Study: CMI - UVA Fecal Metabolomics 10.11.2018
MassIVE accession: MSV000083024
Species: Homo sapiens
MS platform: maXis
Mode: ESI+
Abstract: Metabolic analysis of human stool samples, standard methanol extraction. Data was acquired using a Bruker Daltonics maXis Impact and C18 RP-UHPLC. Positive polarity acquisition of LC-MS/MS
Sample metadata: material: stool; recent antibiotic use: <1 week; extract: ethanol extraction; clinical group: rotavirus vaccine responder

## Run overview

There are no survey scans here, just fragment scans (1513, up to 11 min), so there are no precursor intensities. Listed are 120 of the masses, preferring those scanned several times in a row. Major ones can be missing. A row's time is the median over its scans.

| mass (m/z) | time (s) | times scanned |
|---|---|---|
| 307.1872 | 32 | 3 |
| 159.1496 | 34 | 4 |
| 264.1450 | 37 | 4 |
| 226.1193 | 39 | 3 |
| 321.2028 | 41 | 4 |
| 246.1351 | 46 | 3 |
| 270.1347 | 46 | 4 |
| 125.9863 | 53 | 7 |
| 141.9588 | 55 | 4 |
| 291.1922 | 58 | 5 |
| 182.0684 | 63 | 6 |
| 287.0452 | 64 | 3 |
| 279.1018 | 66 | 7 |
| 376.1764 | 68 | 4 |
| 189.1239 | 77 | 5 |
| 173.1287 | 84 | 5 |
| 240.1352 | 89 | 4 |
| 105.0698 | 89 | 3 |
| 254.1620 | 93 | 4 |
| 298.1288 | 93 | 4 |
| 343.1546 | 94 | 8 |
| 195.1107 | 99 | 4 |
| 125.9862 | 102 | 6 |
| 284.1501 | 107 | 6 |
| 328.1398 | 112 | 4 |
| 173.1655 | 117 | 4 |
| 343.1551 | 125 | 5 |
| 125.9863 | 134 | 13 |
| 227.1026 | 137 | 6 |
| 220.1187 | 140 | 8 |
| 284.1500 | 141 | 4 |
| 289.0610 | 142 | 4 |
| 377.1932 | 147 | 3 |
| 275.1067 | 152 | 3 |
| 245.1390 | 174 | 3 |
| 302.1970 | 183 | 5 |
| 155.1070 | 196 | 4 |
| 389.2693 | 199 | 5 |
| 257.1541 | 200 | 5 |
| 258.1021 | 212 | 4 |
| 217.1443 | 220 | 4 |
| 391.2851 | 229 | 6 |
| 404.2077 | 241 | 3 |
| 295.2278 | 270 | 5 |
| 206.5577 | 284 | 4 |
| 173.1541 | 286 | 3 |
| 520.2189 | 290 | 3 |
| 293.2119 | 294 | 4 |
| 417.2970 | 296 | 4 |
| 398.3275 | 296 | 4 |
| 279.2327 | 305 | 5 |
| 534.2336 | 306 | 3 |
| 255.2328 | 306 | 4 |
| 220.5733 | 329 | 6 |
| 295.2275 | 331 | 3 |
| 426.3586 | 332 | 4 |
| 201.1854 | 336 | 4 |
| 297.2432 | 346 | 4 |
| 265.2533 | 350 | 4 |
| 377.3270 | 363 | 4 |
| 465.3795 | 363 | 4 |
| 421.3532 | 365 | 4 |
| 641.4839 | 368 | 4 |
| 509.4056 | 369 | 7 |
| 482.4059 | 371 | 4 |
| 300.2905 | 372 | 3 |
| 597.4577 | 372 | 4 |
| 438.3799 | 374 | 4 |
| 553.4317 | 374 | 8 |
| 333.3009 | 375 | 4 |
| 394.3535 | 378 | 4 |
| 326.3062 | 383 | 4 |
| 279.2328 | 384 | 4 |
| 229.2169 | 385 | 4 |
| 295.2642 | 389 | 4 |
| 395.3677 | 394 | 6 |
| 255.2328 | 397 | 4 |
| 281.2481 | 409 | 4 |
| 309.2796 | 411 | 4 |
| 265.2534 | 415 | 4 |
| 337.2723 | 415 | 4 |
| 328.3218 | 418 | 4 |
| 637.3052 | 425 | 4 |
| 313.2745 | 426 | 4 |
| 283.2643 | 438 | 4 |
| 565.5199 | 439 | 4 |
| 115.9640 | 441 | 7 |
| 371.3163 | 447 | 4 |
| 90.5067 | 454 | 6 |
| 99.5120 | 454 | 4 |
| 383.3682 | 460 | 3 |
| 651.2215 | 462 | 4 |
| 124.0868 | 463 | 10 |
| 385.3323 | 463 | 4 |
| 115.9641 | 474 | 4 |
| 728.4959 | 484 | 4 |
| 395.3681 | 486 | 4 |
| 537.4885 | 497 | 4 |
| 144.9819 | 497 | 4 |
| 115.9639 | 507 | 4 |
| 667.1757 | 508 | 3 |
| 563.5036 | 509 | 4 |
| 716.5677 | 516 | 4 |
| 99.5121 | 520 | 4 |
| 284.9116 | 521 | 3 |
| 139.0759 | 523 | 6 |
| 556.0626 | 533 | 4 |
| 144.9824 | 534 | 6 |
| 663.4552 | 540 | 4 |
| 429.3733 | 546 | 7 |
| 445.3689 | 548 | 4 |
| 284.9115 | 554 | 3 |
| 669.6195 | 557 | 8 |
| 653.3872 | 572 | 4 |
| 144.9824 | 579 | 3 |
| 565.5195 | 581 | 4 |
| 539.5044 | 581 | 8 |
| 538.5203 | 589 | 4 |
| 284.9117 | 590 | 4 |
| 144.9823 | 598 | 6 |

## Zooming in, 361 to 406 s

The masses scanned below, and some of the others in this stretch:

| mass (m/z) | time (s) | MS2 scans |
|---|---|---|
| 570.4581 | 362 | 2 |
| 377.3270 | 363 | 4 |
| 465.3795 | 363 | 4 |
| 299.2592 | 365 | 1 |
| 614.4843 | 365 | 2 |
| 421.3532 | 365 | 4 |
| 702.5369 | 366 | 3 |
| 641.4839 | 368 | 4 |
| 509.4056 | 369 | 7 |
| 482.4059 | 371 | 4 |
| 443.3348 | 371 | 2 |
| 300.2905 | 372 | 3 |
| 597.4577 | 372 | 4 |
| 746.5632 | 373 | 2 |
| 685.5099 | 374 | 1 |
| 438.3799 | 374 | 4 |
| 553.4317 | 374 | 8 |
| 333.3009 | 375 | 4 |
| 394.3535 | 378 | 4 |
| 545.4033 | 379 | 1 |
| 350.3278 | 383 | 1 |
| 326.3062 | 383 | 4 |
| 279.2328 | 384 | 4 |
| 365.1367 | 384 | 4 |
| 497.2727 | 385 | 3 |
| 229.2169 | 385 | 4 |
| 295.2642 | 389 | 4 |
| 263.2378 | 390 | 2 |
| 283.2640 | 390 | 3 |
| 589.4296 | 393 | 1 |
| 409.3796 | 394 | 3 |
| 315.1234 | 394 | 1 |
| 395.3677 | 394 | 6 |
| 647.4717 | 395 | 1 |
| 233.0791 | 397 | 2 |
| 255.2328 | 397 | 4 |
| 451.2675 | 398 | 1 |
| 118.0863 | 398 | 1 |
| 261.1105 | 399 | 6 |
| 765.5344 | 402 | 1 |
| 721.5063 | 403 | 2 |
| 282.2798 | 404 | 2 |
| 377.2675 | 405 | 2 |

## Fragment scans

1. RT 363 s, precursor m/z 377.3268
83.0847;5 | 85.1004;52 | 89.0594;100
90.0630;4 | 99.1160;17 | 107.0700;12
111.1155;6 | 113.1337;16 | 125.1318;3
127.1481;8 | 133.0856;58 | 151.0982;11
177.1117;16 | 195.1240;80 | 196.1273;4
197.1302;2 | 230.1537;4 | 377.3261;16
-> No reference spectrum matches. No formula scored well. Fragments with one fitting formula: 127.1481 C9H19+, 107.0700 C4H11O3+, 89.0594 C4H9O2+. Possible markers: 89.0594 (polyethylene glycol unit).

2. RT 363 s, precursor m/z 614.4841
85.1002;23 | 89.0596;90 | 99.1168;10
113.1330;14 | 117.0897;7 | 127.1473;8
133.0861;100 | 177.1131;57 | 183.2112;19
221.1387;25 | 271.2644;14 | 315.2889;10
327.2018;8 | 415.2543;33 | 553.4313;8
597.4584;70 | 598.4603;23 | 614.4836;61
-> Fragments: 133.0861 C6H13O3+, 89.0596 C4H9O2+. [M+NH4]+ of C31H64O10; a weak lead is CCCCCCCCCCCCCOCCOCCOCCOCCOCCOCCOCCOCCOCCO or something close to it. Likely class: Organooxygen compounds.
Possible structures for C31H64O10 [M+NH4]+ (probability): CCCCCCCCCCCCCOCCOCCOCCOCCOCCOCCOCCOCCOCCO: 37% | CC(C)CCCCCCCCCCOCCOCCOCCOCCOCCOCCOCCOCCOCCO: 6% | CCCCCCCCCCC(C)COCCOCCOCCOCCOCCOCCOCCOCCOCCO: 4% | none of these: 53%

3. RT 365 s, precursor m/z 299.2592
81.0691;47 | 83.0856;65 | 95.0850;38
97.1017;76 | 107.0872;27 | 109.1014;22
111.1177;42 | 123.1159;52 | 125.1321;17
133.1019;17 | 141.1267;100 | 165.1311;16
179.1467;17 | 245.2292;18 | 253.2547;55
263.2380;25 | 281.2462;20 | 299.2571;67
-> The ion is C18H35O3+. This scan alone may not settle the call.

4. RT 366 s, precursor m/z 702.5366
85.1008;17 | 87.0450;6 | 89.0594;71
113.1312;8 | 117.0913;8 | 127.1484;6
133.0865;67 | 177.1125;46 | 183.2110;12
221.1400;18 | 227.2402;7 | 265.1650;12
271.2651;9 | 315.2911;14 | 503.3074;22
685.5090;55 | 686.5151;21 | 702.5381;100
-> [M+NH4]+ of C35H72O12; a weak lead is CCCCCCCCCCCCCOCCOCCOCCOCCOCCOCCOCCOCCOCCOCCOCCO or something close to it. Likely class: Organooxygen compounds.
Possible structures for C35H72O12 [M+NH4]+ (probability): CCCCCCCCCCCCCOCCOCCOCCOCCOCCOCCOCCOCCOCCOCCOCCO: 41% | CC(C)CCCCCCCCCCOCCOCCOCCOCCOCCOCCOCCOCCOCCOCCOCCO: 7% | none of these: 52%

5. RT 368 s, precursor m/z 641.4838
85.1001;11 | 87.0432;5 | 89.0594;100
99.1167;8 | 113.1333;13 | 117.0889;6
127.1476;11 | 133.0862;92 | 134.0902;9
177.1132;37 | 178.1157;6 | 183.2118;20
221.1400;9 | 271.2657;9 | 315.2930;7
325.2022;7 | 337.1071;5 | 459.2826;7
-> Assigned ions: 177.1132 C8H17O4+, 133.0862 C6H13O3+, 89.0594 C4H9O2+. [M+H]+ of C33H68O11; a weak lead is C13-Alcohol-10-ethoxylate, CCCCCCCCCCCCCOCCOCCOCCOCCOCCOCCOCCOCCOCCOCCO or something close to it.
Possible structures for C33H68O11 [M+H]+ (probability): C13-Alcohol-10-ethoxylate, CCCCCCCCCCCCCOCCOCCOCCOCCOCCOCCOCCOCCOCCOCCO: 34% | CC(C)CCCCCCCCCCOCCOCCOCCOCCOCCOCCOCCOCCOCCOCCO: 3% | none of these: 63%

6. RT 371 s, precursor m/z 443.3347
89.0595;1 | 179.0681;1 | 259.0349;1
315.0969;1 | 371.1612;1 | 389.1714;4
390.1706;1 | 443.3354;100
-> Ion formula probably C23H48NaO6+. Another ion of the same compound would help confirm this.

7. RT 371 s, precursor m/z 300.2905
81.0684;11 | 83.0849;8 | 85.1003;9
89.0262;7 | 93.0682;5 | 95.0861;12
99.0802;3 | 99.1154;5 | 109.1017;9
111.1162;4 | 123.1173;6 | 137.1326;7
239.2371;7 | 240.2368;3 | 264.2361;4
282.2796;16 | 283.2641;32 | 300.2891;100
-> [M+H]+ of C18H37NO2; probably Palmitoylethanolamide, CCCCCCCCCCCCCCCC(=O)NCCO or a near isomer.

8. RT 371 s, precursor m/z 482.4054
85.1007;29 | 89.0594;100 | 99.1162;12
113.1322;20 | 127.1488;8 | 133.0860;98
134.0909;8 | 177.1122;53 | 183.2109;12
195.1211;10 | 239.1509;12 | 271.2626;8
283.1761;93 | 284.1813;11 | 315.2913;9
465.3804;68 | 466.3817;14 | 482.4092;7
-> Likely formula C25H52O7 ([M+NH4]+, ion C25H56NO7+).
Possible structures for C25H52O7 [M+NH4]+ (probability): CCCCCCCCCCCCCOCCOCCOCCOCCOCCOCCO: 33% | CC(C)CCCCCCCCCCOCCOCCOCCOCCOCCOCCO: 15% | none of these: 52%

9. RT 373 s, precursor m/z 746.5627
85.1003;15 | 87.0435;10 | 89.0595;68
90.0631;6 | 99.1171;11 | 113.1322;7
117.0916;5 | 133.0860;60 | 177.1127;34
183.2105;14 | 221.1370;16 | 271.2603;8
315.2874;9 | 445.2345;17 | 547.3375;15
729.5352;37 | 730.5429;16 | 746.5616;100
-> Likely formula C37H76O13 ([M+NH4]+, ion C37H80NO13+).
Possible structures for C37H76O13 [M+NH4]+ (probability): CCCCCCCCCCCCCOCCOCCOCCOCCOCCOCCOCCOCCOCCOCCOCCOCCO: 34% | CC(C)CCCCCCCCCCOCCOCCOCCOCCOCCOCCOCCOCCOCCOCCOCCOCCO: 6% | none of these: 60%

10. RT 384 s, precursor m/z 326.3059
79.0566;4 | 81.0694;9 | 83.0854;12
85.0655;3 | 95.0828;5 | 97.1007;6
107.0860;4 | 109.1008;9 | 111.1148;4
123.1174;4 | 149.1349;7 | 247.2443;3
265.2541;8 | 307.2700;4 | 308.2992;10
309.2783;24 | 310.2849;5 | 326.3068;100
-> The ion is C20H40NO2+.

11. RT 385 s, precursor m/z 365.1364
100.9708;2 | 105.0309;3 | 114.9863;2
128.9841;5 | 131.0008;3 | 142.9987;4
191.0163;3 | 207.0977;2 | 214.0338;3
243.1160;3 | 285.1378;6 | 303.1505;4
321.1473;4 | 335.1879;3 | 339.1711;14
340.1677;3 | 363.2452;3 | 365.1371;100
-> Ion formula probably C20H22NaO5+. This scan alone may not settle the call.

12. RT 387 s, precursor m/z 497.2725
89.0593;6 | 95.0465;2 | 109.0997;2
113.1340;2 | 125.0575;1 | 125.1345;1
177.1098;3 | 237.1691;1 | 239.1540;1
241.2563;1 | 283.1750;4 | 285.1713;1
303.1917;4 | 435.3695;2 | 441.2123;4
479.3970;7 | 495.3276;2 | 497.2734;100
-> The ion is C24H42NaO9+. Another ion of the same compound would help confirm this.

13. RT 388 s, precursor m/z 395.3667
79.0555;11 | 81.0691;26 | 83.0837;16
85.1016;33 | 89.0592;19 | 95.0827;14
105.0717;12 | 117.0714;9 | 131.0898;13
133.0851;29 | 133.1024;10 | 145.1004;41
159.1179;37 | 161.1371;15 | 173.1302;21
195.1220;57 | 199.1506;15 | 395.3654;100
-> Ion formula probably C29H47+. This scan alone may not settle the call.

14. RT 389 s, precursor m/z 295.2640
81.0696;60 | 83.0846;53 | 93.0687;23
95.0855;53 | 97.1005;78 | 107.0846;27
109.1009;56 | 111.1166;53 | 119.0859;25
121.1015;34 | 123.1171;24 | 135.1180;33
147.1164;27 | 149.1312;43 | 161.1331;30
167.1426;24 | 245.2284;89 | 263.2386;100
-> Fragments: 97.1005 C7H13+, 81.0696 C6H9+. The ion is C19H35O2+.

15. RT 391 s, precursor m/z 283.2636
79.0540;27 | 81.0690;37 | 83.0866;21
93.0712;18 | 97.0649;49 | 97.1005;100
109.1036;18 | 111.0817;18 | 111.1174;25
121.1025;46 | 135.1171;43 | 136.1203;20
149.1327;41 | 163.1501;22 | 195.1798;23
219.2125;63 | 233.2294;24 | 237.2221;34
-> The ion is C18H35O2+. This scan alone may not settle the call.

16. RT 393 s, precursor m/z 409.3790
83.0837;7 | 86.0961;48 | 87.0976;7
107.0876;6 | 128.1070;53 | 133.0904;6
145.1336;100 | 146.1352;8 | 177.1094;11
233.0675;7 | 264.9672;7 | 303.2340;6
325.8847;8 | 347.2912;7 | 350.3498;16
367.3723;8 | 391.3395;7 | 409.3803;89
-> Ion formula probably C25H49N2O2+.

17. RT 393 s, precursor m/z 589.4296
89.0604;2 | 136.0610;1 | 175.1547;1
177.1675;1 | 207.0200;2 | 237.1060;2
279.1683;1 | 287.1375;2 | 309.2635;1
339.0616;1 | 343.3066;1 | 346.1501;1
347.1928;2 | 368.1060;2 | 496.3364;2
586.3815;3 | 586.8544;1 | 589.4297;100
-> Ion formula probably C30H62NaO9+. Another ion of the same compound would help confirm this.

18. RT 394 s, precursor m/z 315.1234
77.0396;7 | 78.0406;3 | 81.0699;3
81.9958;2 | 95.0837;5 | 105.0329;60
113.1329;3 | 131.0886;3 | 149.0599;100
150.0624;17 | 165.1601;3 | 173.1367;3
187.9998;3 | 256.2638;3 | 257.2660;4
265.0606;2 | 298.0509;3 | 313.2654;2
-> Tentatively Diethylene glycol dibenzoate, O=C(OCCOCCOC(=O)c1ccccc1)c1ccccc1 (C18H18O5, [M+H]+). This scan alone may not settle the call.
Possible structures for C18H18O5 [M+H]+ (probability): Diethylene glycol dibenzoate, O=C(OCCOCCOC(=O)c1ccccc1)c1ccccc1: 57% | none of these: 43%

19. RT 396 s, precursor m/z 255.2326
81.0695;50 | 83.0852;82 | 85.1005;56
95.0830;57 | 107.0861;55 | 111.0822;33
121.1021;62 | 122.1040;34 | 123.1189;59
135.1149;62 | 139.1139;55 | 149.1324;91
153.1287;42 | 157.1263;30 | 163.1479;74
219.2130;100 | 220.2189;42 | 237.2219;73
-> The ion is C16H31O2+. Some main peaks are unassigned, so the spectrum may be mixed.

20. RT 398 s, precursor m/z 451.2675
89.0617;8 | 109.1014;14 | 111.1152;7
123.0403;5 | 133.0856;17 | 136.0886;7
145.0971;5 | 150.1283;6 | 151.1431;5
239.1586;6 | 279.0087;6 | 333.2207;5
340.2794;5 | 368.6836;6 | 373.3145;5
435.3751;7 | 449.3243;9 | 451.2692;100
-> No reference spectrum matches. No formula scored well. Fragments with one fitting formula: 150.1283 C10H16N+, 145.0971 C6H13N2O2+, 109.1014 C8H13+.

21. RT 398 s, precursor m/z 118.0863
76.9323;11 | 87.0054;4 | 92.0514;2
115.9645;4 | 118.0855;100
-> The ion is C5H12NO2+.

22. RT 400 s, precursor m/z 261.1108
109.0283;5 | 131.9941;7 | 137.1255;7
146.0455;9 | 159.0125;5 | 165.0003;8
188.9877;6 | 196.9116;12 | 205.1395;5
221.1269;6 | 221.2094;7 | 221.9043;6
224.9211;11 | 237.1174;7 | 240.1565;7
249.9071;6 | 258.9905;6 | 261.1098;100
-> Ion formula probably C13H18NaO4+. This scan alone may not settle the call.

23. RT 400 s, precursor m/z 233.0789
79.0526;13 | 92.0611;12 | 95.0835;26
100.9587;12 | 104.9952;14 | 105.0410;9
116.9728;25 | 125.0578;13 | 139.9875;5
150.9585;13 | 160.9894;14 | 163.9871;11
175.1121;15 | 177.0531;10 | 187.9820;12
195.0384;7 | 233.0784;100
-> Ion formula probably C11H14NaO4+.

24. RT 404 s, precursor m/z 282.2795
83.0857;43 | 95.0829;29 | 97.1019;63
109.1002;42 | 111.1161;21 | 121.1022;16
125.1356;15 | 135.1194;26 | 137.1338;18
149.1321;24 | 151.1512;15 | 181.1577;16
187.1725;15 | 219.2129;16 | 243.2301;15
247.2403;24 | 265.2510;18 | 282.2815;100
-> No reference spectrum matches. No formula scored well. Fragments with one fitting formula: 97.1019 C7H13+, 83.0857 C6H11+.

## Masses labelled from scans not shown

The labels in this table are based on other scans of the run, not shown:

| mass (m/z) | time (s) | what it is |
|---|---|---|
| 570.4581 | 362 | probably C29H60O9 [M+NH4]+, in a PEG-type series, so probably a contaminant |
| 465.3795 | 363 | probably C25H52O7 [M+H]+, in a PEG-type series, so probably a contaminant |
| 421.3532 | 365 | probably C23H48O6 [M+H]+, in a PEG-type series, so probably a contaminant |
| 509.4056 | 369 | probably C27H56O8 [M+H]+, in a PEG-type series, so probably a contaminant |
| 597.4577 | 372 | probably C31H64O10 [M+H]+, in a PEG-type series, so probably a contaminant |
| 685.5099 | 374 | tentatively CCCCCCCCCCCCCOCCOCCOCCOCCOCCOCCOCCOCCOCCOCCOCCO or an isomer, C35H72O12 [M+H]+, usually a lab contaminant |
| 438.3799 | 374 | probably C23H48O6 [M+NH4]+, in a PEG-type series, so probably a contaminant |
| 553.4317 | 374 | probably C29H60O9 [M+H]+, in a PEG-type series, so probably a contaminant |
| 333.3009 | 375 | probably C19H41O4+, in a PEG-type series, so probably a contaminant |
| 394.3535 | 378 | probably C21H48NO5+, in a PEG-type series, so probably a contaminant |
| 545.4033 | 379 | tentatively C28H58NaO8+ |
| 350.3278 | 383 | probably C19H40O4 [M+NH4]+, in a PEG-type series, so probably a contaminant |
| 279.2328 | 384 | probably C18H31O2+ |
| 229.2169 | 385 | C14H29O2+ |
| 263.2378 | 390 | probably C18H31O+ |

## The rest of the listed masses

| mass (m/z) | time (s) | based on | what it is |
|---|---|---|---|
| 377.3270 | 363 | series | probably an ethoxylated polymer, one of a series 44.026 Da apart in neutral mass |
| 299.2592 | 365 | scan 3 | probably C18H35O3+ |
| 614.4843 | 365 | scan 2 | tentatively CCCCCCCCCCCCCOCCOCCOCCOCCOCCOCCOCCOCCOCCO or an isomer, C31H64O10 [M+NH4]+, usually a lab contaminant |
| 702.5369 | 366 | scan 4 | tentatively CCCCCCCCCCCCCOCCOCCOCCOCCOCCOCCOCCOCCOCCOCCOCCO or an isomer, C35H72O12 [M+NH4]+, usually a lab contaminant |
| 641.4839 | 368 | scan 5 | tentatively C13-Alcohol-10-ethoxylate or an isomer, C33H68O11 [M+H]+, usually a lab contaminant |
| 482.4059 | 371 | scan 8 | probably C25H52O7 [M+NH4]+, in a PEG-type series, so probably a contaminant |
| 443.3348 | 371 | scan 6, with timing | probably [M+Na]+ of the molecule that gives 438.3799 (C23H48O6), in a PEG-type series, so probably a contaminant |
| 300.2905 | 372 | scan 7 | likely Palmitoylethanolamide or an isomer, C18H37NO2 [M+H]+ |
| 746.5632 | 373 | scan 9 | probably C37H76O13 [M+NH4]+, in a PEG-type series, so probably a contaminant |
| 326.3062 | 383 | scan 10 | C20H40NO2+ |
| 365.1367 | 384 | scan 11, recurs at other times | tentatively C20H22NaO5+ (perhaps background, or a peak's tail) |
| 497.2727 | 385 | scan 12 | probably C24H42NaO9+ |
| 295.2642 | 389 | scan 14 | C19H35O2+ |
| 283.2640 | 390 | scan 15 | probably C18H35O2+ |
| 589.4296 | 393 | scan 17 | tentatively C30H62NaO9+ |
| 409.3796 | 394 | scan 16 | tentatively C25H49N2O2+ |
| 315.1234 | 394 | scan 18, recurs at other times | tentatively Diethylene glycol dibenzoate, C18H18O5 [M+H]+, usually a lab contaminant (perhaps background, or a peak's tail) |
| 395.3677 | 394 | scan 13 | tentatively C29H47+ |
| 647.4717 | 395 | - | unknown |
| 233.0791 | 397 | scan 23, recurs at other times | tentatively C11H14NaO4+ (perhaps background, or a peak's tail) |
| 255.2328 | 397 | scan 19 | probably C16H31O2+ (the spectrum may be mixed) |
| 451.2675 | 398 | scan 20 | unknown |
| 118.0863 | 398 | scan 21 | probably C5H12NO2+ |
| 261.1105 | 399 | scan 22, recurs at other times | tentatively C13H18NaO4+ (perhaps background, or a peak's tail) |
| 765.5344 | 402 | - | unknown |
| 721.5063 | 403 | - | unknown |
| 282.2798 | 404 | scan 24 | unknown |
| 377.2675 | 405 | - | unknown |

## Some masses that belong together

- At 374 s, 2 masses probably come from one molecule, C23H48O6, in a PEG-type series, so probably a contaminant: 438.3799 [M+NH4]+ and 443.3348 [M+Na]+.